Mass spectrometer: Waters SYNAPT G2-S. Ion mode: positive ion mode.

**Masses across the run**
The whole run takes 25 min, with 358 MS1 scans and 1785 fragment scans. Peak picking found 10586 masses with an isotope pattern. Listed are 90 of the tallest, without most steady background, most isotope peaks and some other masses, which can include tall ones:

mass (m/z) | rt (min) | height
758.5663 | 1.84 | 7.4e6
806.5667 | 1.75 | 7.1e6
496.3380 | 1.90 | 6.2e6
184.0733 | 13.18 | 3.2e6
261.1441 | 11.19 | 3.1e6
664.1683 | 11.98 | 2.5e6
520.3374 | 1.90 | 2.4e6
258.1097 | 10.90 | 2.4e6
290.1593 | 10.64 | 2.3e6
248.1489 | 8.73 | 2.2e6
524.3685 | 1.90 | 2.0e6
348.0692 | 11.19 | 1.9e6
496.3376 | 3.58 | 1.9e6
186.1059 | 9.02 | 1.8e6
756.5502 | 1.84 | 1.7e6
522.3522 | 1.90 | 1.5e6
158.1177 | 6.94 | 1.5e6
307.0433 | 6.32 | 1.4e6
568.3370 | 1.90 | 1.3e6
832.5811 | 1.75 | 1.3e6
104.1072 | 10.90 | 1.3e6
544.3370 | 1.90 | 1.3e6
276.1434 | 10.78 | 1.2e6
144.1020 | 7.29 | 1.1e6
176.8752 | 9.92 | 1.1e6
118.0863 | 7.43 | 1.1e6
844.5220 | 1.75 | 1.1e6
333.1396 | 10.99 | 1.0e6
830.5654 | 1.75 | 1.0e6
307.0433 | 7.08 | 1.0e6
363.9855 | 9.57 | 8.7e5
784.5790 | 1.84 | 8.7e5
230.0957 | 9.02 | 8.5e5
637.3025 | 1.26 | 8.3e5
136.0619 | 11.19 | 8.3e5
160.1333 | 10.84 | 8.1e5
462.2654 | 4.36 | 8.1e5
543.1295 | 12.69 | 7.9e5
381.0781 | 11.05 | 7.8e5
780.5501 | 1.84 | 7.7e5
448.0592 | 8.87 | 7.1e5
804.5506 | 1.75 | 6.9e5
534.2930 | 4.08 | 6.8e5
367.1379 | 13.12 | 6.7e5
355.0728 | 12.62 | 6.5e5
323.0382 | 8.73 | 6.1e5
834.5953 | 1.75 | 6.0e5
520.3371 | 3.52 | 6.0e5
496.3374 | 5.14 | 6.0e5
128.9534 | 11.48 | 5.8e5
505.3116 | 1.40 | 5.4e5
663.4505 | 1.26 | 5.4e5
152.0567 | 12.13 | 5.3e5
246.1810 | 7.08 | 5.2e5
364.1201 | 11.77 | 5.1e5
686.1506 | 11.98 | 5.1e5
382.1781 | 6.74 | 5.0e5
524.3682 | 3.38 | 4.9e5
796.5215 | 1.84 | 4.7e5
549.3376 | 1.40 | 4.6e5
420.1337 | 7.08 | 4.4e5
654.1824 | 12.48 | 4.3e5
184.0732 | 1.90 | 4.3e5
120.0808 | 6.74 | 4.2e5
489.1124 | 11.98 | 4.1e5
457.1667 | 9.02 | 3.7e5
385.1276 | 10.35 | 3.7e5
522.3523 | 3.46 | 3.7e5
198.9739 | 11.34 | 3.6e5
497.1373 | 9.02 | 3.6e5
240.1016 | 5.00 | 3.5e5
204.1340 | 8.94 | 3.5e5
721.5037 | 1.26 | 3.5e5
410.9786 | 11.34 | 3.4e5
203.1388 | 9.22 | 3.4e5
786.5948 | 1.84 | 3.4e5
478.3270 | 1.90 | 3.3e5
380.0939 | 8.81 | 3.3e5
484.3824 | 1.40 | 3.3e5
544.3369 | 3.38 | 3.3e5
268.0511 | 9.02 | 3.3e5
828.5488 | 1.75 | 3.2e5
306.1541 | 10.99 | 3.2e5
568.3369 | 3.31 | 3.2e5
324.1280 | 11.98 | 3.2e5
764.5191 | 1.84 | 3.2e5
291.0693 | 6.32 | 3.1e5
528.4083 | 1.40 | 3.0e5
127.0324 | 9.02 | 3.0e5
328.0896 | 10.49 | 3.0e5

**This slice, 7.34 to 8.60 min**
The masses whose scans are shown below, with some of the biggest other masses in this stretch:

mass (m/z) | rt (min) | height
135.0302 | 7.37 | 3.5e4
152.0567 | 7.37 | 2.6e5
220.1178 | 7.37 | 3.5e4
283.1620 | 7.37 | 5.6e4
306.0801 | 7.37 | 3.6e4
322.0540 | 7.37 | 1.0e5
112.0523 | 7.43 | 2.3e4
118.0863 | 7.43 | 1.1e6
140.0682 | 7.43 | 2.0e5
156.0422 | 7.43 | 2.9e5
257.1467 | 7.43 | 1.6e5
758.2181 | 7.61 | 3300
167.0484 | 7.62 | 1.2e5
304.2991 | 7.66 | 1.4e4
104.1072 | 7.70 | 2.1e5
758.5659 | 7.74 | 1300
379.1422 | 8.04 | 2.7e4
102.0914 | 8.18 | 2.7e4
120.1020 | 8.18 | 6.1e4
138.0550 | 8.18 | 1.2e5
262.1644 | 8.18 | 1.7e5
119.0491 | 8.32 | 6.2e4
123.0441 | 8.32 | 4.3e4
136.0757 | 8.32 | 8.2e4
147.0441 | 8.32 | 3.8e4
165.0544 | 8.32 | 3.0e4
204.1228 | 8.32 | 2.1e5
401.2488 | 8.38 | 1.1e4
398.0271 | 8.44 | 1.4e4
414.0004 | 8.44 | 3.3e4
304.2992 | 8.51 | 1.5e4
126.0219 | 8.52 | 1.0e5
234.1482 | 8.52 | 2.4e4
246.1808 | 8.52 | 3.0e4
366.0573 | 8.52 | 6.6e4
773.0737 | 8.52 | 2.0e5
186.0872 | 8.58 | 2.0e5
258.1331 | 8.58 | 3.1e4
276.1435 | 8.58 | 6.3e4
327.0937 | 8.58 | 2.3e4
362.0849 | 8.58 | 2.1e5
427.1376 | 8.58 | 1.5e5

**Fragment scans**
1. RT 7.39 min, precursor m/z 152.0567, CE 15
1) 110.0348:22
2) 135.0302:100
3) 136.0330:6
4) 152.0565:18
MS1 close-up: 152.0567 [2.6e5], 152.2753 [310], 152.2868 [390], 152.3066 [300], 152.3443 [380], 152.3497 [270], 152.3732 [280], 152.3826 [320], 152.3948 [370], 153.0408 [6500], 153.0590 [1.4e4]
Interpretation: The ion is C5H6N5O+. Estimated probability 1.00. Class: Imidazopyrimidines.
Assigned peaks: 152.0565 precursor; 135.0302 C5H3N4O+ loss of NH3; 110.0348 C4H4N3O+ loss of CH2N2

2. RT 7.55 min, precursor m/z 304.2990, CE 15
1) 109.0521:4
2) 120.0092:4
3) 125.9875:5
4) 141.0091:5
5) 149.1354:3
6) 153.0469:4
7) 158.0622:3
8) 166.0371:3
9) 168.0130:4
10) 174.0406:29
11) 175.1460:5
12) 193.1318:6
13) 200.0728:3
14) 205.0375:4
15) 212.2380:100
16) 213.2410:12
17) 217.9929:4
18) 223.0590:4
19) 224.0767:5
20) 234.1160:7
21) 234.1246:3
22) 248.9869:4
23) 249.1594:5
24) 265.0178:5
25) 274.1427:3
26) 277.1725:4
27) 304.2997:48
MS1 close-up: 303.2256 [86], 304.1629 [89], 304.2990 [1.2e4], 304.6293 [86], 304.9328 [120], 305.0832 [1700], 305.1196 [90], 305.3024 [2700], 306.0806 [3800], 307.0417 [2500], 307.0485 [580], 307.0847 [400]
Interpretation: [M]+ of C21H38N; probably Benzododecinium, CCCCCCCCCCCC[N+](C)(C)Cc1ccccc1 or a near isomer. Estimated probability 0.70. Class: Benzene and substituted derivatives.
Assigned peaks: 304.2997 precursor; 212.2380 C14H30N+ loss of C7H8
Possible structures for C21H38N [M]+ (probability): Benzododecinium, CCCCCCCCCCCC[N+](C)(C)Cc1ccccc1 36%; other 64%

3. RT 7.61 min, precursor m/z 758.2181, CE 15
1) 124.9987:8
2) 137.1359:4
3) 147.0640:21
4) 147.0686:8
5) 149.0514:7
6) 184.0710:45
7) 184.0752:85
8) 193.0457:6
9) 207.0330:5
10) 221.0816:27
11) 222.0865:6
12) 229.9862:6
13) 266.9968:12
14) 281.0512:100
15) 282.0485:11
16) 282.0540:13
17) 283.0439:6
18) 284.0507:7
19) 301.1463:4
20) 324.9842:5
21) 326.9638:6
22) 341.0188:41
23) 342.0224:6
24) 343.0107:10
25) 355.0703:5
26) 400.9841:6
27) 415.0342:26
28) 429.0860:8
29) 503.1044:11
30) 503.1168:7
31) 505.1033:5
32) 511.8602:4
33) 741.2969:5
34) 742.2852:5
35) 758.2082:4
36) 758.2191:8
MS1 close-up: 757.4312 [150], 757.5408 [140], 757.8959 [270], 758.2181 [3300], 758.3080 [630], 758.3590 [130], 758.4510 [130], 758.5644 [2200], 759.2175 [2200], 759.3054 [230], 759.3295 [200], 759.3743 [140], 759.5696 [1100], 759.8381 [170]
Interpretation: Reads as siloxane background ion. A better scan would help confirm this. Estimated probability 0.93. The spectrum may be mixed.

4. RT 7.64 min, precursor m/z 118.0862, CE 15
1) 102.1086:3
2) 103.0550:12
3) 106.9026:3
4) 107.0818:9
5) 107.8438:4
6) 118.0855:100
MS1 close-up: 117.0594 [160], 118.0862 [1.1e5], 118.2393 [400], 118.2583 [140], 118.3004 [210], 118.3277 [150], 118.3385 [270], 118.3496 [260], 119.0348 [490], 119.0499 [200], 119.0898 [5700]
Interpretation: Best ion formula, uncertain: C5H12NO2+. A better scan would help confirm this.

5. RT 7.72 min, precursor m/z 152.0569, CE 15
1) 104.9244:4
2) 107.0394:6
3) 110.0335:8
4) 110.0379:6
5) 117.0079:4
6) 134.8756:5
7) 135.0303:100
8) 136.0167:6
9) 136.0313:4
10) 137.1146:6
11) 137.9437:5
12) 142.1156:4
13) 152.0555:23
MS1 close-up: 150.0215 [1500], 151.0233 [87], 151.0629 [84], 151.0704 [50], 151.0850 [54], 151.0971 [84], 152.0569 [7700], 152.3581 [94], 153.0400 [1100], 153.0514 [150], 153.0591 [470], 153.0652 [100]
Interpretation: Losses from the precursor: NH3 to 135.0303. Low-mass fragments fit 135.0303 C5H3N4O+. No confident formula. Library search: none.

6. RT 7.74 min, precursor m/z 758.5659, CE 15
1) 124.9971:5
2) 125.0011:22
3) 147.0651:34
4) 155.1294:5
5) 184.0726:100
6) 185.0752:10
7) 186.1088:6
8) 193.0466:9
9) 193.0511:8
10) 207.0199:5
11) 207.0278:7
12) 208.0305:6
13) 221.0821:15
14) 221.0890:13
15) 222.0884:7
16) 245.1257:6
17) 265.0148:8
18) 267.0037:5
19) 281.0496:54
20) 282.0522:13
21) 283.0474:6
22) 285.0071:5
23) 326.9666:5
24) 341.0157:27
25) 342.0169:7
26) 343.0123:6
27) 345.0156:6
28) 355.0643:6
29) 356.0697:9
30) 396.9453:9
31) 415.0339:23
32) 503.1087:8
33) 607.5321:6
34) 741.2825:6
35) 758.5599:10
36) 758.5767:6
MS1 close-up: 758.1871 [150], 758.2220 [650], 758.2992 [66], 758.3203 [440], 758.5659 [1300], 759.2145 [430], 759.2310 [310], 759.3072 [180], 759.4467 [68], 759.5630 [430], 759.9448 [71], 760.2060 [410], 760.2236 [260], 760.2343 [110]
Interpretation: Lipid PC 34:2 (C42H80NO8P, [M+H]+); chains and positions are not fixed. The spectrum may be mixed.

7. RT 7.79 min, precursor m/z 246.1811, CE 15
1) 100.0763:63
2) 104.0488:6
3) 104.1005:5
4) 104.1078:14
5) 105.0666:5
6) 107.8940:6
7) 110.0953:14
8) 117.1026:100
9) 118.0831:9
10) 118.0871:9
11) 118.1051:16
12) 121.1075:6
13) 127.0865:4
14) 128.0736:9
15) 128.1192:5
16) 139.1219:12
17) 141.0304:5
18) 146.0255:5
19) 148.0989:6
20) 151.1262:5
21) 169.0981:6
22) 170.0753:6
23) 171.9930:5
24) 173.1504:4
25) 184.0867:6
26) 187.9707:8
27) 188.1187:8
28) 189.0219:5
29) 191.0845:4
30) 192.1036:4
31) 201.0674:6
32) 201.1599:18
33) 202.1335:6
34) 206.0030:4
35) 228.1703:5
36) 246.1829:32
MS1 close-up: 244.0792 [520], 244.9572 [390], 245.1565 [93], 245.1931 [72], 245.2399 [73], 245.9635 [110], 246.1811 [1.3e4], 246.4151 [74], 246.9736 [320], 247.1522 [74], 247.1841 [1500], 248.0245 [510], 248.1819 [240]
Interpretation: Losses from the precursor: CH3NO to 201.1599. Low-mass fragments fit 117.1026 C5H13N2O+. No confident formula. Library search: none.

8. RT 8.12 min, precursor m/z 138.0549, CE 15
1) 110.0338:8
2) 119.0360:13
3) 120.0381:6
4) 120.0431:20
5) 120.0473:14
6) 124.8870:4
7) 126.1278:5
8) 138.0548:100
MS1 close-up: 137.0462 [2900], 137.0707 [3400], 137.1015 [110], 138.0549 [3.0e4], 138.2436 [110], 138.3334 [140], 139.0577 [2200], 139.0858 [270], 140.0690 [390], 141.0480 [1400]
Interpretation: The ion is C7H8NO2+. A better scan would help confirm this.

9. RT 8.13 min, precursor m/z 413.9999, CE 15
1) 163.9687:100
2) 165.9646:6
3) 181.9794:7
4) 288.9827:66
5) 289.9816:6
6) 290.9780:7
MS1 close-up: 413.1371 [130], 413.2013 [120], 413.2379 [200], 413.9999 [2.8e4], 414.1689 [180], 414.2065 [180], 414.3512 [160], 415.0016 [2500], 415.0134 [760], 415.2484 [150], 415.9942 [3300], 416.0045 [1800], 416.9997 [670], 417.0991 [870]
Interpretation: Reads as inorganic or metal-containing ion. Estimated probability 0.80.

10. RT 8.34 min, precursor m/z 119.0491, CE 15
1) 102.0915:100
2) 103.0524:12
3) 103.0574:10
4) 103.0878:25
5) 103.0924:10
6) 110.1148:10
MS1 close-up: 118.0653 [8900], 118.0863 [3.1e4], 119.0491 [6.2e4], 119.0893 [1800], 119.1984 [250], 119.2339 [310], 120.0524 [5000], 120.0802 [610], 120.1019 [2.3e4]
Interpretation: Best ion formula, uncertain: C8H7O+. Possibly formed in the source. Much of the strong signal is not assigned to this ion.

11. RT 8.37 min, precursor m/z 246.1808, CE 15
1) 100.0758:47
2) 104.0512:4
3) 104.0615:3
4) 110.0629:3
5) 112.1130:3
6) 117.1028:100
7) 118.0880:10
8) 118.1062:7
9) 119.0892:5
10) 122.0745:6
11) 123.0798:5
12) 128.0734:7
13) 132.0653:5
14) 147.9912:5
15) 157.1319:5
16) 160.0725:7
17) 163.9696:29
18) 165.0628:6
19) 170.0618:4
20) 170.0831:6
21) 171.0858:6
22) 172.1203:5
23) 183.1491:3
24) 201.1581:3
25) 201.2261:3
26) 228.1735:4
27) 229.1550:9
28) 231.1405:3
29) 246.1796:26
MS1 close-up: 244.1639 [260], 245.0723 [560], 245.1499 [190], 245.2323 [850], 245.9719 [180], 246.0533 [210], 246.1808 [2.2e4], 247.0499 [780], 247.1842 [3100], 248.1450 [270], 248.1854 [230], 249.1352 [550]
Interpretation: Low-mass fragments fit 117.1028 C5H13N2O+, 100.0758 C5H10NO+. Formula candidates: C11H24N3O3+, score 0.44. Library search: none.

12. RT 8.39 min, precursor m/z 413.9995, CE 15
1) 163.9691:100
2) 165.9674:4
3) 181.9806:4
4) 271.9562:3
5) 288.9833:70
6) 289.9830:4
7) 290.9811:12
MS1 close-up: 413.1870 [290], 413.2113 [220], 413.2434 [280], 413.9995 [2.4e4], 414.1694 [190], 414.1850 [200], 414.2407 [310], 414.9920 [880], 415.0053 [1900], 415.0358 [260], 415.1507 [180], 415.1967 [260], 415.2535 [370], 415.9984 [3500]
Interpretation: Reads as inorganic or metal-containing ion. Estimated probability 0.80.

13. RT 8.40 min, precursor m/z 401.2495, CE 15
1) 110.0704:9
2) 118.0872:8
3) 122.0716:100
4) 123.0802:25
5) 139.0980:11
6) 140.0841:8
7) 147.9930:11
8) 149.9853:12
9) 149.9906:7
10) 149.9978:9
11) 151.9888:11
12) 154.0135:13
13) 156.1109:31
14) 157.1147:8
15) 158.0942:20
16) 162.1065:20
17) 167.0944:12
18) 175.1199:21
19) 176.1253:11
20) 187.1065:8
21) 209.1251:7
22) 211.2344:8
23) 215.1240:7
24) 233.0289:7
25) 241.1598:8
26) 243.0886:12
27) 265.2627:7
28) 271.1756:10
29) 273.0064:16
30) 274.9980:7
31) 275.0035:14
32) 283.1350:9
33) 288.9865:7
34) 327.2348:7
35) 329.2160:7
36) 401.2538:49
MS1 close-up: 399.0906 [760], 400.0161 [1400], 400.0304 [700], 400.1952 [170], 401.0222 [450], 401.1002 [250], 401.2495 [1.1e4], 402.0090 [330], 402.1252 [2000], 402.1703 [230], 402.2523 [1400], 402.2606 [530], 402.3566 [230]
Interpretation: Low-mass fragments fit 154.0135 C6H4NO4+, 139.0980 C6H11N4+, 123.0802 C8H11O+. No confident formula. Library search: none.

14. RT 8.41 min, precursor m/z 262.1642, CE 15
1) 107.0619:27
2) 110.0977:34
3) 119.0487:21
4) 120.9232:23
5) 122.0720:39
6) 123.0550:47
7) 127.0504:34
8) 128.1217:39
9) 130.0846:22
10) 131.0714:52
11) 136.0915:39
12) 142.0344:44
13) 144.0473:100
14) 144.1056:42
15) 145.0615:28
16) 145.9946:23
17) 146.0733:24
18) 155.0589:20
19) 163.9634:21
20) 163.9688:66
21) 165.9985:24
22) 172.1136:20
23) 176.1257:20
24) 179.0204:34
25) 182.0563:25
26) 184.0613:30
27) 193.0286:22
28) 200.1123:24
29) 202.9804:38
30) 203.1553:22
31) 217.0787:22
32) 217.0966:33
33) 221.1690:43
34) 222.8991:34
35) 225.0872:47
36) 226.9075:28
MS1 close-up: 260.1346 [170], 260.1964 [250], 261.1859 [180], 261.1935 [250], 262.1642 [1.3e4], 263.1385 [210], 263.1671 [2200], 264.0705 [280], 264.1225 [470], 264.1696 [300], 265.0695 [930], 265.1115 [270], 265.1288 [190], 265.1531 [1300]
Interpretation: Low-mass fragments fit 123.0550 C6H7N2O+. No confident formula. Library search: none.

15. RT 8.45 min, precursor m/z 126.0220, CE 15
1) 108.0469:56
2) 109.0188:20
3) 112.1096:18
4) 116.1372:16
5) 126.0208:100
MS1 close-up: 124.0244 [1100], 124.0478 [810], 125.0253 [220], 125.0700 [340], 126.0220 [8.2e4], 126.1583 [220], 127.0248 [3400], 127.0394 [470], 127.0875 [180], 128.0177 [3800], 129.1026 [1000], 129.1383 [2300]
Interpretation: Best ion formula, uncertain: C2H8NO3S+. A better scan would help confirm this.

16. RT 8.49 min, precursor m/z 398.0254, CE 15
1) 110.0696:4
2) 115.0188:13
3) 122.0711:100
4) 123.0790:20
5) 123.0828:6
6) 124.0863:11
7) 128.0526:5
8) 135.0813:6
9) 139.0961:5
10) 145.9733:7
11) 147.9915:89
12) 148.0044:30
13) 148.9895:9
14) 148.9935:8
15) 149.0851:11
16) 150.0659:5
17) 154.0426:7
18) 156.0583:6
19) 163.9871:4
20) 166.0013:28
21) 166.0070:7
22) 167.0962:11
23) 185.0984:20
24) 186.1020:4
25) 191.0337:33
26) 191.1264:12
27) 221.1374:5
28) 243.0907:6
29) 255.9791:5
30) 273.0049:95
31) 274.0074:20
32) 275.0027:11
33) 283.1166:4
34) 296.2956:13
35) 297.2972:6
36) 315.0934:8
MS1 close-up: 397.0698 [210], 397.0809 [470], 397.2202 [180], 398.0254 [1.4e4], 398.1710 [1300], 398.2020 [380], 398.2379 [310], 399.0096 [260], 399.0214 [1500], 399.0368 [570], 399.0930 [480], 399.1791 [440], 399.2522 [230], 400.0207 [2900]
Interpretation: Low-mass fragments fit 124.0863 C6H10N3+, 122.0711 C6H8N3+. Formula candidates: C15H13FN3O5S2+, score 0.25. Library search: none.

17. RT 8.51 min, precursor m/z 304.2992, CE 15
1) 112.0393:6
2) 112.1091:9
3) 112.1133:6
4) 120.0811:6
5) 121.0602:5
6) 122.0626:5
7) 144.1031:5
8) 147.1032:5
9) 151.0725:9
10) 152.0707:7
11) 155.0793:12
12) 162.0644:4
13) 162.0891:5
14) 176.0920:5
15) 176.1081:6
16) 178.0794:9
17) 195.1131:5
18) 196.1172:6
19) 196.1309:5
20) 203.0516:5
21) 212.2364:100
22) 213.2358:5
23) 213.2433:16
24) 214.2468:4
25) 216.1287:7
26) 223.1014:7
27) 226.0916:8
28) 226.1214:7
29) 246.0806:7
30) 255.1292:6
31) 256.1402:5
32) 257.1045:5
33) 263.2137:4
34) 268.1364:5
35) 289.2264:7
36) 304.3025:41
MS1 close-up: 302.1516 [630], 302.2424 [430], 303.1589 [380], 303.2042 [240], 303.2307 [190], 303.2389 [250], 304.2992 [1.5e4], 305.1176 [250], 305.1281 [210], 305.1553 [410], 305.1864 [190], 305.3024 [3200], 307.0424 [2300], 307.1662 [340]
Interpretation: [M]+ of C21H38N; a weak lead is Benzododecinium, CCCCCCCCCCCC[N+](C)(C)Cc1ccccc1 or something close to it. Estimated probability 0.68.
Assigned peaks: 304.3025 precursor; 212.2364 C14H30N+ loss of C7H8; 120.0811 C8H10N+
Possible structures for C21H38N [M]+ (probability): Benzododecinium, CCCCCCCCCCCC[N+](C)(C)Cc1ccccc1 36%; other 64%

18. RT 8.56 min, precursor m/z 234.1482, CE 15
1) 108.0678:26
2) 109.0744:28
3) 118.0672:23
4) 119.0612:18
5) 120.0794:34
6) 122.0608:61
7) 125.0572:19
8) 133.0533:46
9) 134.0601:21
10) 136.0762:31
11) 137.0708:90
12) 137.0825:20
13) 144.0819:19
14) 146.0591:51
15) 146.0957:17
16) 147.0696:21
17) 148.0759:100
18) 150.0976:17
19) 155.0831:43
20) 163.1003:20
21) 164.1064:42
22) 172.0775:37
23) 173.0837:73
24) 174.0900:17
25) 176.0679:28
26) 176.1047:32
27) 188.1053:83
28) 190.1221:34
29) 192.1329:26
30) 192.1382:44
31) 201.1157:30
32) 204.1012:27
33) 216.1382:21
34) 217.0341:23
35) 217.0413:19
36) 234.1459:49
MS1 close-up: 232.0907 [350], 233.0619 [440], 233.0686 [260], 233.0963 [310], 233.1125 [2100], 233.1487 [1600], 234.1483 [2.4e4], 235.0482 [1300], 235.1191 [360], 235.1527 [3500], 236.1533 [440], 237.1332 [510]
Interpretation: The ion is C14H20NO2+. A better scan would help confirm this.

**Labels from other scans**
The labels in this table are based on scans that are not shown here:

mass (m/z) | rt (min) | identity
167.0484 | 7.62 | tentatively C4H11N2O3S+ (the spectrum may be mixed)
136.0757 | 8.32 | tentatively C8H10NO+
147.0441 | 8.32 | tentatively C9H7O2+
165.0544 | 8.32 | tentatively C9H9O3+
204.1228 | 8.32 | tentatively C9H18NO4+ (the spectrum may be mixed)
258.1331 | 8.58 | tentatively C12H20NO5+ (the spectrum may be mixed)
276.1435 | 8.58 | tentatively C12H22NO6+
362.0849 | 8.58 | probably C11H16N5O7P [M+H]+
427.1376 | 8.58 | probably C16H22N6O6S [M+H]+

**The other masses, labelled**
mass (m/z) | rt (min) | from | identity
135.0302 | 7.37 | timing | probably an in-source fragment of the molecule that gives 152.0567 (C5H6N5O+)
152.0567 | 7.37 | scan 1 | C5H6N5O+
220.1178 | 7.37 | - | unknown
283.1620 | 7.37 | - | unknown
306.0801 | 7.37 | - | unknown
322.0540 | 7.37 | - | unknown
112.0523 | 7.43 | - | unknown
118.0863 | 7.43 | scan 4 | tentatively C5H12NO2+, which with 140.0682, 156.0422 and 257.1467 fits [M+H]+ of C5H11NO2
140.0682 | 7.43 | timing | probably [M+Na]+ of the molecule that gives 118.0863 (tentatively C5H11NO2)
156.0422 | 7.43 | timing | probably [M+K]+ of the molecule that gives 118.0863 (tentatively C5H11NO2)
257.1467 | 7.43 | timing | probably [2M+Na]+ of the molecule that gives 118.0863 (tentatively C5H11NO2)
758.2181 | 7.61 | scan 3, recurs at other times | probably a siloxane background ion (perhaps background, or a peak's tail)
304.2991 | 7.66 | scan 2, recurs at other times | likely Benzododecinium or an isomer, C21H38N [M]+, usually a lab contaminant (perhaps background, or a peak's tail)
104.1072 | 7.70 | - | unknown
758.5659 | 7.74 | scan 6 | likely PC 34:2, C42H80NO8P [M+H]+ (the spectrum may be mixed)
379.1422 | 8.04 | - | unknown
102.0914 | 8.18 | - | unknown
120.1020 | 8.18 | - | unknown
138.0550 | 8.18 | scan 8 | probably C7H8NO2+
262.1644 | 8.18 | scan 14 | unknown
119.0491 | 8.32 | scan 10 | tentatively C8H7O+ (the spectrum may be mixed)
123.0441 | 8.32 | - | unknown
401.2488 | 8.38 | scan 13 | unknown
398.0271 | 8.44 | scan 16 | unknown
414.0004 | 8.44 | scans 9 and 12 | probably an inorganic or metal-containing ion
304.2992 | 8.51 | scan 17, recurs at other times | tentatively Benzododecinium or an isomer, C21H38N [M]+, usually a lab contaminant (perhaps background, or a peak's tail)
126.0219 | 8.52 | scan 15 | tentatively C2H8NO3S+
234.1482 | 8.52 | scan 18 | probably C14H20NO2+
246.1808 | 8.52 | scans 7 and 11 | unknown
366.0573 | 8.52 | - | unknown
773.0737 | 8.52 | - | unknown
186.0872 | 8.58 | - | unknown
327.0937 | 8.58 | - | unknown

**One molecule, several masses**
- At 7.43 min, 4 masses probably come from one molecule, C5H11NO2: 118.0863 [M+H]+, 140.0682 [M+Na]+, 156.0422 [M+K]+ and 257.1467 [2M+Na]+.